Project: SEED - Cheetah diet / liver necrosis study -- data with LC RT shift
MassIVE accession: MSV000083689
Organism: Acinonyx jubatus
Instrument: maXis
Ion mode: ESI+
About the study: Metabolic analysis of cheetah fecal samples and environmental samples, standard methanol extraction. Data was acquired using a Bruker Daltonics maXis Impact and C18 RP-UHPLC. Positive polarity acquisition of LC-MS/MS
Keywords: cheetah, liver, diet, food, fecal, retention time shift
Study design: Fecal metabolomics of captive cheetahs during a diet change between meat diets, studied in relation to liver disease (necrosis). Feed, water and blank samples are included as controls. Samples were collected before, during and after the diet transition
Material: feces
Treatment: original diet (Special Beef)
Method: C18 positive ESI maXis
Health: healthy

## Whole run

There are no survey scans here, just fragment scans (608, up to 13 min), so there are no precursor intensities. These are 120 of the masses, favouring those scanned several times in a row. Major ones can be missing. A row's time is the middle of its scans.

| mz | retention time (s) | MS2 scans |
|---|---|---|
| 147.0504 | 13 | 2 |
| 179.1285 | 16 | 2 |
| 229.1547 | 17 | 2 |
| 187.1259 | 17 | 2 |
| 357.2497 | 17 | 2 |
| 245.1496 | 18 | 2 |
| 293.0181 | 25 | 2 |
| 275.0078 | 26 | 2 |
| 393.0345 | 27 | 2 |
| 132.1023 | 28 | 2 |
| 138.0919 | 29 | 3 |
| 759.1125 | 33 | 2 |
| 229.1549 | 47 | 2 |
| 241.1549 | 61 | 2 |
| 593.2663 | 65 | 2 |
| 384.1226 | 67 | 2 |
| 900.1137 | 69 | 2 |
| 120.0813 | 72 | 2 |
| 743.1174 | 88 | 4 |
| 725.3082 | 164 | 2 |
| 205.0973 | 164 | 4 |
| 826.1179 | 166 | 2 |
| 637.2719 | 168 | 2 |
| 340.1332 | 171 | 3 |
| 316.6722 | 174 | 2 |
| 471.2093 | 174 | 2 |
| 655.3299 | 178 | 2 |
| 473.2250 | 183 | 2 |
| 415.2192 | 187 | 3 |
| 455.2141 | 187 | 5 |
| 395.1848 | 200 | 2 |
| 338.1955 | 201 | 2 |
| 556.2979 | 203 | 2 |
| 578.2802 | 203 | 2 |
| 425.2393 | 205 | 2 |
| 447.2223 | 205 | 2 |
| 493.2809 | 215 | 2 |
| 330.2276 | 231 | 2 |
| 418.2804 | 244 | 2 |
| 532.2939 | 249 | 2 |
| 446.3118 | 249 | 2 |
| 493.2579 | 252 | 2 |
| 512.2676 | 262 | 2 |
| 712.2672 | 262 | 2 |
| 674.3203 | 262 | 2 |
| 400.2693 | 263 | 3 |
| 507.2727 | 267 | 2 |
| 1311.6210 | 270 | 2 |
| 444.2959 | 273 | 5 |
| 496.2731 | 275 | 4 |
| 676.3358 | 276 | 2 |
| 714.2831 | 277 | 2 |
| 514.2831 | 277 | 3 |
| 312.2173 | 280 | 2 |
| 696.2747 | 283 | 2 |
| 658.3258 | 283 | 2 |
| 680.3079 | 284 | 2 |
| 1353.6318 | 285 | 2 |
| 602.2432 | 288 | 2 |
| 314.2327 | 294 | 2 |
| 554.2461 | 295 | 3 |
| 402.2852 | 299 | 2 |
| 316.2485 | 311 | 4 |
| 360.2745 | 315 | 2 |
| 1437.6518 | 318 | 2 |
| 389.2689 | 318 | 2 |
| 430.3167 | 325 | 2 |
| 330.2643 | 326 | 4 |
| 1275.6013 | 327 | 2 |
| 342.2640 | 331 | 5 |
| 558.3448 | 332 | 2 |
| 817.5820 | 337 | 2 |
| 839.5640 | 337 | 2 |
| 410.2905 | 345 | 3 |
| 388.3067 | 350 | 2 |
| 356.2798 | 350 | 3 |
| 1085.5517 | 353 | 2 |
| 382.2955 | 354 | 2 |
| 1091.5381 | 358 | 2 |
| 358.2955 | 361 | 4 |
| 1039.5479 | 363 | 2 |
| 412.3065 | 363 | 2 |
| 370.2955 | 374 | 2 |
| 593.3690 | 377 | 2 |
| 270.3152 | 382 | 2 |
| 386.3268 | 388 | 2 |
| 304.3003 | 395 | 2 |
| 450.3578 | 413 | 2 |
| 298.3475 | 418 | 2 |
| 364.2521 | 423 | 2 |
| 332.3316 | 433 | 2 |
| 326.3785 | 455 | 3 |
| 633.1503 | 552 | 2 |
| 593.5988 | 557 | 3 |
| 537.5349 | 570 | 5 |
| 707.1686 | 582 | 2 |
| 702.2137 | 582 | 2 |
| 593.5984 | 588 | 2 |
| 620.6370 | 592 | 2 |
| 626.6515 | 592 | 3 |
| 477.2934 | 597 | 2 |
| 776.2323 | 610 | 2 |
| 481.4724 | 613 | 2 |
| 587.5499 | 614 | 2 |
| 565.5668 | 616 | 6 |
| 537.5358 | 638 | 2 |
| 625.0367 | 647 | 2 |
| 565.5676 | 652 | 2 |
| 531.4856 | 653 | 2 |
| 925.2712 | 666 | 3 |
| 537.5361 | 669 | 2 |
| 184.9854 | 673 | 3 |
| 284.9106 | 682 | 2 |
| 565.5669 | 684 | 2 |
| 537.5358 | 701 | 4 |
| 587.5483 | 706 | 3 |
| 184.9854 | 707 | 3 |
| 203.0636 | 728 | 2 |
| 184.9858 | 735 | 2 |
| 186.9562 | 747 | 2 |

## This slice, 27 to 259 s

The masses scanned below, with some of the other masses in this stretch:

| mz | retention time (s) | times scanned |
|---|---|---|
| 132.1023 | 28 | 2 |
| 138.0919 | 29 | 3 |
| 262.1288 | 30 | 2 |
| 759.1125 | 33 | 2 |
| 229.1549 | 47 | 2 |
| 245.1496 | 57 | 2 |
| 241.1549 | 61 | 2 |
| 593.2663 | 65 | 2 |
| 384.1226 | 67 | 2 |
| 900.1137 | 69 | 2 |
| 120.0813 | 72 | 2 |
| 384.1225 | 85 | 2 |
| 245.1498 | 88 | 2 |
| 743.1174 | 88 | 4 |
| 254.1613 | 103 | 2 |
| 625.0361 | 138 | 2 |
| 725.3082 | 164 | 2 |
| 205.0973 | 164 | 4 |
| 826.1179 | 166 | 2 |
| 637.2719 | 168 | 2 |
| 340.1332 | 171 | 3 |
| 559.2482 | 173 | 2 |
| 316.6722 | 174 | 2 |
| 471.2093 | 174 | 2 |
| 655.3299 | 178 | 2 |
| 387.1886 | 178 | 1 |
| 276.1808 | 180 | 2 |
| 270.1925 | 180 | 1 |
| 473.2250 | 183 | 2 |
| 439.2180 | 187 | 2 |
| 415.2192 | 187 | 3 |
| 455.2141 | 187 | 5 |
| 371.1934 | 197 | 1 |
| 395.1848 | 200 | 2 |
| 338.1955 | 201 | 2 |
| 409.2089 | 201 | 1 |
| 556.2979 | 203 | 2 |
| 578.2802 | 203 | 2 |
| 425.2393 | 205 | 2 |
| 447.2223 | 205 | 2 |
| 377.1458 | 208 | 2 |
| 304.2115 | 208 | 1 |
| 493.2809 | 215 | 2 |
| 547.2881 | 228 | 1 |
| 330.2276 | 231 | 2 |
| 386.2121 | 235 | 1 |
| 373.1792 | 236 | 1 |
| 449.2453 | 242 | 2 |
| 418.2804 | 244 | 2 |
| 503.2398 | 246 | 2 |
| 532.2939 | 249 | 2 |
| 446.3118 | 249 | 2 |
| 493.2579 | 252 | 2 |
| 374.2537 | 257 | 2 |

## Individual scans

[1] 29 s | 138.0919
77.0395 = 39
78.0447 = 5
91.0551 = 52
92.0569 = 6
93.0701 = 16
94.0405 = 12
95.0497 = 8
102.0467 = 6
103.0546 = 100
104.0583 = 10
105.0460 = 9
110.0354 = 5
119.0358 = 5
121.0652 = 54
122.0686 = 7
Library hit: Tyramine; C8H11NO; [M+H]+; NCCc1ccc(O)cc1. Belongs to Benzene and substituted derivatives.
Fragment ions: 77.0395: C6H5+ phenyl; 91.0551: C7H7+ benzyl/tropylium; 93.0701: C7H9+ loss of CH3NO; 95.0497: C6H7O+ loss of C2H5N; 103.0546: C8H7+ loss of H2O + NH3; 121.0652: C8H9O+ loss of NH3

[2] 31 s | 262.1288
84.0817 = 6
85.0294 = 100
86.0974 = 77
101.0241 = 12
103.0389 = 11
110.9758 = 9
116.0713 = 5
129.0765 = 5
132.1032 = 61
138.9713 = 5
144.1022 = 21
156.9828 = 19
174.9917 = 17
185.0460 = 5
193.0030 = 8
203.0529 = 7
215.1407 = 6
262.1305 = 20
Lipid: CAR 4:1;O2 (C11H19NO6, [M+H]+).
Fragment ions: 84.0817: C5H10N+; 85.0294: C4H5O2+; 86.0974: C5H12N+; 101.0241: C4H5O3+; 103.0389: C4H7O3+; 116.0713: C5H10NO2+; 144.1022: C7H14NO2+; 262.1305: C11H20NO6+ precursor

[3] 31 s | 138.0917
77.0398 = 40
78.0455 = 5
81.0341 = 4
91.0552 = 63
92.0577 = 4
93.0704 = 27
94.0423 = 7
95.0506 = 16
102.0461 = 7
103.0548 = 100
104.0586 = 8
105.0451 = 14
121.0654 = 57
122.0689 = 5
Putatively Tyramine (C8H11NO, [M+H]+): NCCc1ccc(O)cc1. Belongs to Benzenoids / Benzene and substituted derivatives.
Fragment ions: 91.0552: C7H7+ benzyl/tropylium; 93.0704: C7H9+ loss of CH3NO; 103.0548: C8H7+ loss of H2O + NH3; 121.0654: C8H9O+ loss of NH3

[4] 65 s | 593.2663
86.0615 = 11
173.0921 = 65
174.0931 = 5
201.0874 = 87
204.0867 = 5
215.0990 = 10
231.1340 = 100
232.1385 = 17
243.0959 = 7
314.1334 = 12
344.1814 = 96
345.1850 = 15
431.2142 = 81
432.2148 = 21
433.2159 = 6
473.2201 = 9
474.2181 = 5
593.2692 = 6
Likely formula C24H40N4O13 ([M+H]+, ion C24H41N4O13+). (p = 0.93). Class: Carboxylic acids and derivatives.
Chance of each structure for C24H40N4O13 [M+H]+: CC(C)C(NC(=O)C1CC(O)CN1C(=O)C1CC(O)CN1C(=O)C(N)COC1OC(CO)C(O)C(O)C1O)C(=O)O (in silico): 0.14; none of these: 0.86
Fragment ions: 173.0921: C7H13N2O3+; 201.0874: C8H13N2O4+; 204.0867: C8H14NO5+; 215.0990: C4H15N4O6+; 231.1340: C10H19N2O4+; 344.1814: C15H26N3O6+; 431.2142: C18H31N4O8+; 474.2181: C18H36NO13+; 593.2692: C24H41N4O13+ precursor

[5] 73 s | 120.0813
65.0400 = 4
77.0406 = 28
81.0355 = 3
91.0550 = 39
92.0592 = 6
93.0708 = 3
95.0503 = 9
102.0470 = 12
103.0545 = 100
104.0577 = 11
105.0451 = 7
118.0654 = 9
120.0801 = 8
The ion is C8H10N+. (p = 1.00).
Fragment ions: 91.0550: C7H7+ loss of CH3N; 102.0470: C8H6+•; 103.0545: C8H7+ loss of NH3; 120.0801: C8H10N+ precursor

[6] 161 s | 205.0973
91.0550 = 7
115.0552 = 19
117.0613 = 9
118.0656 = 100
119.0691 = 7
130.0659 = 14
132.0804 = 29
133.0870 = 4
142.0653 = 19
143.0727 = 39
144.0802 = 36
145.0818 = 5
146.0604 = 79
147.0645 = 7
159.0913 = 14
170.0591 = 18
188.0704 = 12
Putatively Tryptophan (C11H12N2O2, [M+H]+): NC(Cc1c[nH]c2ccccc12)C(=O)O. Belongs to Indoles and derivatives.
Fragment ions: 91.0550: C7H7+; 115.0552: C9H7+ loss of C2H6N2O2; 118.0656: C8H8N+ (*c1c[nH]c2ccccc12); 130.0659: C9H8N+ indolylmethyl (quinolinium); 132.0804: C9H10N+ (*Cc1c[nH]c2ccccc12); 142.0653: C10H8N+ loss of CH5NO2; 143.0727: C10H9N+•; 144.0802: C10H10N+ loss of CH3NO2; 146.0604: C9H8NO+ loss of C2H5NO; 159.0913: C10H11N2+ tryptophan immonium; 188.0704: C11H10NO2+ loss of NH3

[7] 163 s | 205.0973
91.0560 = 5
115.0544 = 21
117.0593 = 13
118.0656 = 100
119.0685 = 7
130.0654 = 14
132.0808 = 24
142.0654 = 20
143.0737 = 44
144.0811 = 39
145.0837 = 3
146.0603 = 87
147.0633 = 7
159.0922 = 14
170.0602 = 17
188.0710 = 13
Neutral formula C11H12N2O2 ([M+H]+); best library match Tryptophan, SMILES NC(Cc1c[nH]c2ccccc12)C(=O)O.
Fragment ions: 115.0544: C9H7+ loss of C2H6N2O2; 118.0656: C8H8N+ (*c1c[nH]c2ccccc12); 130.0654: C9H8N+ indolylmethyl (quinolinium); 132.0808: C9H10N+ (*Cc1c[nH]c2ccccc12); 142.0654: C10H8N+ loss of CH5NO2; 143.0737: C10H9N+•; 144.0811: C10H10N+ loss of CH3NO2; 146.0603: C9H8NO+ loss of C2H5NO; 159.0922: C10H11N2+ tryptophan immonium; 170.0602: C11H8NO+ loss of H2O + NH3; 188.0710: C11H10NO2+ loss of NH3

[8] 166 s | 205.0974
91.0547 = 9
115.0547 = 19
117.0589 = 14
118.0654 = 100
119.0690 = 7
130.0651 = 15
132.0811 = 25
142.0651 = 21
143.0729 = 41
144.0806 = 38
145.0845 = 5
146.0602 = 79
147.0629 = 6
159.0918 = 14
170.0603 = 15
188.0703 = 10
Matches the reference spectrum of Tryptophan. Formula C11H12N2O2, ion [M+H]+, structure NC(Cc1c[nH]c2ccccc12)C(=O)O.
Fragment ions: 91.0547: C7H7+; 115.0547: C9H7+ loss of C2H6N2O2; 118.0654: C8H8N+ (*c1c[nH]c2ccccc12); 130.0651: C9H8N+ indolylmethyl (quinolinium); 132.0811: C9H10N+ (*Cc1c[nH]c2ccccc12); 142.0651: C10H8N+ loss of CH5NO2; 143.0729: C10H9N+•; 144.0806: C10H10N+ loss of CH3NO2; 146.0602: C9H8NO+ loss of C2H5NO; 159.0918: C10H11N2+ tryptophan immonium; 170.0603: C11H8NO+ loss of H2O + NH3; 188.0703: C11H10NO2+ loss of NH3

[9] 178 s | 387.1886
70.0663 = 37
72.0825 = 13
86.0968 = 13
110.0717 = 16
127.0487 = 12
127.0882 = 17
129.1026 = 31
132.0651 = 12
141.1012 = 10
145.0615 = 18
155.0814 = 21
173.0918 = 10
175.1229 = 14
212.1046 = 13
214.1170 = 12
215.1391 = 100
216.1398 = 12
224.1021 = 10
Fragments with one fitting formula: 173.0918 C7H13N2O3+, 155.0814 C7H11N2O2+, 145.0615 C5H9N2O3+, 129.1026 C6H13N2O+, 110.0717 C5H8N3+, 86.0968 C5H12N+. No confident formula. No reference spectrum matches.

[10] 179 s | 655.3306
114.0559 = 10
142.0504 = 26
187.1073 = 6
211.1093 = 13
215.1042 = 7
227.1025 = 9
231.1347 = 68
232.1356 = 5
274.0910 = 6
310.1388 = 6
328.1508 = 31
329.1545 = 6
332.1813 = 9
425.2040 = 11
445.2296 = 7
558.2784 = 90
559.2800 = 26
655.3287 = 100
Likely formula C29H46N6O11 ([M+H]+, ion C29H47N6O11+). (p = 0.96). Class: Carboxylic acids and derivatives.
Chance of each structure for C29H46N6O11 [M+H]+: CC(C)C(NC(=O)C1CC(O)CN1C(=O)C(NC(=O)C1CC(O)CN1C(=O)C1CC(O)CN1C(=O)C1CCCN1)C(C)O)C(=O)O (in silico): 0.16; none of these: 0.84
Fragment ions: 114.0559: C5H8NO2+; 142.0504: C6H8NO3+; 187.1073: C8H15N2O3+; 215.1042: C10H11N6+; 227.1025: C10H15N2O4+; 231.1347: C10H19N2O4+; 328.1508: C14H22N3O6+; 332.1813: C14H26N3O6+; 445.2296: C19H33N4O8+; 558.2784: C24H40N5O10+ loss of C5H7NO; 655.3287: C29H47N6O11+ precursor

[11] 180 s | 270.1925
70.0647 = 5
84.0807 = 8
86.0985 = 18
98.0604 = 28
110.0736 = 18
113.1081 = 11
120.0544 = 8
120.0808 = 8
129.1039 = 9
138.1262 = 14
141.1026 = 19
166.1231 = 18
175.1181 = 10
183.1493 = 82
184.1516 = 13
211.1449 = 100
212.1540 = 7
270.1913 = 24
[M+H]+ of C12H23N5O2; a weak lead is cyclo(L-Leu-Arg), CC(C)CC1NC(=O)C(CCCNC(=N)N)NC1=O or something close to it. (p = 0.59). Class: Carboxylic acids and derivatives.
Fragment ions: 70.0647: C4H8N+; 84.0807: C5H10N+; 98.0604: C5H8NO+; 113.1081: C6H13N2+; 120.0808: C8H10N+; 141.1026: C7H13N2O+; 166.1231: C10H16NO+; 183.1493: C10H19N2O+ loss of C2H5N3O; 211.1449: C11H19N2O2+ loss of CH5N3; 270.1913: C12H24N5O2+ precursor

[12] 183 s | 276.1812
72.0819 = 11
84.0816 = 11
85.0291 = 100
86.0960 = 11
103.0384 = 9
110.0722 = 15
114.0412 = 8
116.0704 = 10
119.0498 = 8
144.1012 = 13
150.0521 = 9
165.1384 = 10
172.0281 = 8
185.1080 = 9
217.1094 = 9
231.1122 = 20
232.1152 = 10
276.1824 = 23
Lipid: CAR 6:0;O (C13H25NO5, [M+H]+).
Fragment ions: 84.0816: C5H10N+; 85.0291: C4H5O2+; 86.0960: C5H12N+; 103.0384: C4H7O3+; 116.0704: C5H10NO2+; 119.0498: C8H7O+; 144.1012: C7H14NO2+; 276.1824: C13H26NO5+ precursor

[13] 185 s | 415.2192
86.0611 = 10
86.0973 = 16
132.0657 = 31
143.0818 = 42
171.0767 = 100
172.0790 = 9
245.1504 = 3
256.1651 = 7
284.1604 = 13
Likely formula C18H30N4O7 ([M+H]+, ion C18H31N4O7+). (p = 1.00). Class: Carboxylic acids and derivatives.
Chance of each structure for C18H30N4O7 [M+H]+: CC(C)CC(NC(=O)CNC(=O)C1CC(O)CN1)C(=O)N1CC(O)CC1C(=O)O (in silico): 0.07; CC(=O)NC(C)C(=O)NCC(=O)NC(CC(C)C)C(=O)N1CC(O)CC1C(=O)O (in silico): 0.03; none of these: 0.90
Fragment ions: 86.0611: C4H8NO+; 86.0973: C5H12N+; 132.0657: C5H10NO3+; 143.0818: C6H11N2O2+; 171.0767: C7H11N2O3+; 256.1651: C12H22N3O3+; 284.1604: C13H22N3O4+

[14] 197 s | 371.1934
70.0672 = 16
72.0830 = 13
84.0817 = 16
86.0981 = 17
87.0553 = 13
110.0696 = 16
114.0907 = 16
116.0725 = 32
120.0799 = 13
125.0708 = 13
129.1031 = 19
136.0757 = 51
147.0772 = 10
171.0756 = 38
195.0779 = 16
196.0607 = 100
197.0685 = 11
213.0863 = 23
Fragments with one fitting formula: 147.0772 C5H11N2O3+, 136.0757 C8H10NO+, 125.0708 C6H9N2O+, 87.0553 C3H7N2O+. No confident formula. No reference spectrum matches.

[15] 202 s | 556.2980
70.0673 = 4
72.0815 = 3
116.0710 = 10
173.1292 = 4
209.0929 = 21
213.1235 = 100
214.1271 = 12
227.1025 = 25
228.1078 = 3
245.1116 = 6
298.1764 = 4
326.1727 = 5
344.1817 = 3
Likely formula C25H41N5O9 ([M+H]+, ion C25H42N5O9+). (p = 0.99).
Chance of each structure for C25H41N5O9 [M+H]+: CC(=O)NC(C(=O)NC(C(=O)NC(C(=O)N1CCCC1C(=O)N1CCCC1C(=O)O)C(C)C)C(C)O)C(C)O (in silico): 0.21; none of these: 0.79
Fragment ions: 116.0710: C5H10NO2+; 173.1292: C8H17N2O2+; 209.0929: C10H13N2O3+; 213.1235: C10H17N2O3+; 227.1025: C10H15N2O4+; 298.1764: C14H24N3O4+

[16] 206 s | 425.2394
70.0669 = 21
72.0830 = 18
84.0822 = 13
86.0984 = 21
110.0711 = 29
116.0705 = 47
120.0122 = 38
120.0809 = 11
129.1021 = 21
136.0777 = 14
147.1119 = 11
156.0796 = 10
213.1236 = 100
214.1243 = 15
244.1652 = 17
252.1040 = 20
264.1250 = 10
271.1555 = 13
The ion is C20H33N4O6+. (p = 0.93).
Fragment ions: 110.0711: C5H8N3+; 116.0705: C5H10NO2+; 120.0809: C8H10N+; 129.1021: C6H13N2O+; 213.1236: C10H17N2O3+; 244.1652: C11H22N3O3+

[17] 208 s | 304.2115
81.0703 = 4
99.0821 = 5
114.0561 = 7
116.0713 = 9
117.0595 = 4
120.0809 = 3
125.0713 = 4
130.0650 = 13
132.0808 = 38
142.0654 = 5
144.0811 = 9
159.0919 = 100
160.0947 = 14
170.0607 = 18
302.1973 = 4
The ion is C15H30NO5+. A better scan would help confirm this. Much of the strong signal is not assigned to this ion.

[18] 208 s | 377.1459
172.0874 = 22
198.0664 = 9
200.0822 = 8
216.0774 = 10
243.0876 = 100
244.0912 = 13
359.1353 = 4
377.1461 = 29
C17H20N4O6, seen as [M+H]+. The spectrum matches Riboflavin, Cc1cc2nc3c(=O)[nH]c(=O)nc-3n(CC(O)C(O)C(O)CO)c2cc1C (MSI level 2).
Fragment ions: 172.0874: C10H10N3+; 198.0664: C11H8N3O+; 200.0822: C11H10N3O+; 359.1353: C17H19N4O5+ loss of H2O; 377.1461: C17H21N4O6+ precursor

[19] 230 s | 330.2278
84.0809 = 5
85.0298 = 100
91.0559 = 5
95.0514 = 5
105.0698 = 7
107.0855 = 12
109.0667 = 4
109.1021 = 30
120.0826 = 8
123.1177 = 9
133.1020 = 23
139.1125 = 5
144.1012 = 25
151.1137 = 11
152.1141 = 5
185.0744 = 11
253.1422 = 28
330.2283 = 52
[M+H]+ of CAR 10:1;O, C17H31NO5 (rule-based lipid annotation).
Fragment ions: 84.0809: C5H10N+; 105.0698: C8H9+; 107.0855: C8H11+; 109.1021: C8H13+; 123.1177: C9H15+; 133.1020: C10H13+; 139.1125: C9H15O+; 144.1012: C7H14NO2+; 330.2283: C17H32NO5+ precursor

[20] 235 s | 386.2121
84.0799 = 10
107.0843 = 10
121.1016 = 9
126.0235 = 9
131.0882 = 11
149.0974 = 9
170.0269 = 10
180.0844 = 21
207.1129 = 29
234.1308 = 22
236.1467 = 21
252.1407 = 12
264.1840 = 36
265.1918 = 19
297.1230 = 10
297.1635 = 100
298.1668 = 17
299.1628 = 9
Fragments with one fitting formula: 121.1016 C9H13+. No confident formula. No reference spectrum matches.

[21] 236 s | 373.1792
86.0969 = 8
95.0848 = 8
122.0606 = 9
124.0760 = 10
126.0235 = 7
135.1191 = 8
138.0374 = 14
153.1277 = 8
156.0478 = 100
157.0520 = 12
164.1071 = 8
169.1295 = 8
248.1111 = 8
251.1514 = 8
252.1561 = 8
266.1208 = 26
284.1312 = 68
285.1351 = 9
Fragments with one fitting formula: 164.1071 C10H14NO+, 153.1277 C10H17O+, 124.0760 C7H10NO+, 122.0606 C7H8NO+, 86.0969 C5H12N+. Tentative formulas, best first: C17H29N2O5S+ 0.26. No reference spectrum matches.

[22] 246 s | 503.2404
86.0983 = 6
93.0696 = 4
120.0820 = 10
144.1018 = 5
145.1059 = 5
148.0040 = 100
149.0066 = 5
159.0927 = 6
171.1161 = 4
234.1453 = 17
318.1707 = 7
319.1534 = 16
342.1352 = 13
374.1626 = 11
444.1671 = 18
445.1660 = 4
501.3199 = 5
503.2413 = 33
Likely formula C21H40N2O8S ([M+Na]+, ion C21H40N2NaO8S+). (p = 0.91). Class: Fatty Acyls.
Chance of each structure for C21H40N2O8S [M+Na]+: C[N+](C)(C)CC(CC(=O)[O-])OC(=O)CCCCCCCCCCC(=O)NCCS(=O)(=O)O (in silico): 0.22; none of these: 0.78
Fragment ions: 93.0696: C7H9+; 120.0820: C8H10N+; 144.1018: C7H14NO2+; 159.0927: C10H11N2+; 342.1352: C14H25NNaO5S+; 444.1671: C18H31NNaO8S+ loss of C3H9N; 503.2413: C21H40N2NaO8S+ precursor

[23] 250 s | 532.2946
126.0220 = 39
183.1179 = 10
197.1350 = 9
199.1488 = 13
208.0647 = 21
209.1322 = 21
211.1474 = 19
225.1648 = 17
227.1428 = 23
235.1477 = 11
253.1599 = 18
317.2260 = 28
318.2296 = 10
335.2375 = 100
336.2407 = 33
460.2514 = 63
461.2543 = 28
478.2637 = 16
Likely formula C26H45NO8S ([M+H]+, ion C26H46NO8S+). (p = 0.99). Class: Steroids and steroid derivatives.
Chance of each structure for C26H45NO8S [M+H]+: CC(CCC(=O)NCCS(=O)(=O)O)C1CCC2(O)C3C(O)CC4CC(O)CC(O)C4(C)C3CCC12C: 0.04; CC(CCC(=O)NCCS(=O)(=O)O)C1CCC2C3C(O)C(O)C4CC(O)CCC4(C)C3CC(O)C12C (in silico): 0.03; CC(CCC(=O)NCCS(=O)(=O)O)C1CCC2C3C(O)CC4CC(O)CC(O)C4(C)C3CC(O)C12C (in silico): 0.03; none of these: 0.90
Fragment ions: 126.0220: C2H8NO3S+; 183.1179: C14H15+; 199.1488: C15H19+; 208.0647: C7H14NO4S+; 209.1322: C16H17+; 225.1648: C17H21+; 227.1428: C16H19O+; 235.1477: C18H19+; 253.1599: C18H21O+; 317.2260: C24H29+; 335.2375: C24H31O+; 460.2514: C26H38NO4S+; 478.2637: C26H40NO5S+ loss of 3 H2O

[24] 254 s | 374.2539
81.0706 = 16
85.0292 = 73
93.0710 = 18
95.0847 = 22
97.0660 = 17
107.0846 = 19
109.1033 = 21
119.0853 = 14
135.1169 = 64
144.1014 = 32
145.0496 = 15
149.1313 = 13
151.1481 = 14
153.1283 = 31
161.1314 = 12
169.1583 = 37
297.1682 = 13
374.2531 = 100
Lipid: CAR 12:1;O2 (C19H35NO6, [M+H]+).
Fragment ions: 81.0706: C6H9+; 85.0292: C4H5O2+; 93.0710: C7H9+; 97.0660: C6H9O+; 119.0853: C9H11+; 135.1169: C10H15+; 144.1014: C7H14NO2+; 145.0496: C6H9O4+; 151.1481: C11H19+; 153.1283: C10H17O+; 169.1583: C11H21O+; 374.2531: C19H36NO6+ precursor

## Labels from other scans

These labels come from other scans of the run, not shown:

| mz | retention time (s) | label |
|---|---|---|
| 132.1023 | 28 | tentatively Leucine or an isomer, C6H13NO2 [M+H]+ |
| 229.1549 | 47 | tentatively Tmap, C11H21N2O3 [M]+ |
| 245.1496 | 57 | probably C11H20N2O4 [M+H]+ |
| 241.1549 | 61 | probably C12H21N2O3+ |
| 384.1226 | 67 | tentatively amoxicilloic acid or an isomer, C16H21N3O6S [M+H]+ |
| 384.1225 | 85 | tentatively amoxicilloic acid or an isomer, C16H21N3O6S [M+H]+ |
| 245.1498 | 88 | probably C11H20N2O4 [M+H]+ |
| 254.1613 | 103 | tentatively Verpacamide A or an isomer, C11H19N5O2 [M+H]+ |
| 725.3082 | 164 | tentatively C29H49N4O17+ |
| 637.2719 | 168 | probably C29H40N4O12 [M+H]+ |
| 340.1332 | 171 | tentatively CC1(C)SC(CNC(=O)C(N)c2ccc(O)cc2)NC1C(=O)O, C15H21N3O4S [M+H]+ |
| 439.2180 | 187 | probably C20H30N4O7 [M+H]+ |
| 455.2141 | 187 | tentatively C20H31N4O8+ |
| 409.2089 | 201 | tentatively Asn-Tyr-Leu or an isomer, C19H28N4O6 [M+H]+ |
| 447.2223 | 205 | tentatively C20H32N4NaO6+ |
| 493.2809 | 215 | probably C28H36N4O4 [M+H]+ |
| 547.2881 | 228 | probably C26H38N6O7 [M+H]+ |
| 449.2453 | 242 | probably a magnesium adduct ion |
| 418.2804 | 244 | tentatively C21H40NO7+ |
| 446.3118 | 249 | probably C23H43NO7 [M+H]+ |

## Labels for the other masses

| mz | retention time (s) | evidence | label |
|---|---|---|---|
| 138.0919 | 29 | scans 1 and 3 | putatively Tyramine, C8H11NO [M+H]+ |
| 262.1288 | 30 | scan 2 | CAR 4:1;O2, C11H19NO6 [M+H]+ |
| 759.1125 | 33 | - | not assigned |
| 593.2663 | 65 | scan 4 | probably C24H40N4O13 [M+H]+ |
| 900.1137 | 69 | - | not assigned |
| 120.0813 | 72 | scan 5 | C8H10N+ |
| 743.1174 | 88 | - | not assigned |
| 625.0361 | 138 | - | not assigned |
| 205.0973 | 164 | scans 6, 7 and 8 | putatively Tryptophan, C11H12N2O2 [M+H]+ |
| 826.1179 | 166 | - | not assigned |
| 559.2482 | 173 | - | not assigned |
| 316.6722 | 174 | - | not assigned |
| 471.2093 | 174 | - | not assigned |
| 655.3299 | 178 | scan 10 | probably C29H46N6O11 [M+H]+ |
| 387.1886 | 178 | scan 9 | not assigned |
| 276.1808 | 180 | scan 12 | CAR 6:0;O, C13H25NO5 [M+H]+ |
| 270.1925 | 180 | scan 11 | tentatively cyclo(L-Leu-Arg) or an isomer, C12H23N5O2 [M+H]+ |
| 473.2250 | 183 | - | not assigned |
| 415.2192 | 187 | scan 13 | probably C18H30N4O7 [M+H]+ |
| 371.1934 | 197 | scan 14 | not assigned |
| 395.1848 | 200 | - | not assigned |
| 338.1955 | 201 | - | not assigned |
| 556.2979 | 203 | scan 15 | probably C25H41N5O9 [M+H]+ |
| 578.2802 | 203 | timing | probably [M+Na]+ of the molecule that gives 556.2979 (C25H41N5O9) |
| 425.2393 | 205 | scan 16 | C20H33N4O6+ |
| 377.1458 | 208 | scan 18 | putatively Riboflavin, C17H20N4O6 [M+H]+ |
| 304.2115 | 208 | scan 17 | probably C15H30NO5+ (the spectrum may be mixed) |
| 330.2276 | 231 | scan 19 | CAR 10:1;O, C17H31NO5 [M+H]+ |
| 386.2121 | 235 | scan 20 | not assigned |
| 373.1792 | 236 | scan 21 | not assigned |
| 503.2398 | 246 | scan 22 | probably C21H40N2O8S [M+Na]+ |
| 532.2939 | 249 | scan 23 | probably C26H45NO8S [M+H]+ |
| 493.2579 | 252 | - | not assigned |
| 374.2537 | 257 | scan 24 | CAR 12:1;O2, C19H35NO6 [M+H]+ |

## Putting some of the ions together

- At 203 s, 2 masses probably come from one molecule, C25H41N5O9: 556.2979 [M+H]+ and 578.2802 [M+Na]+.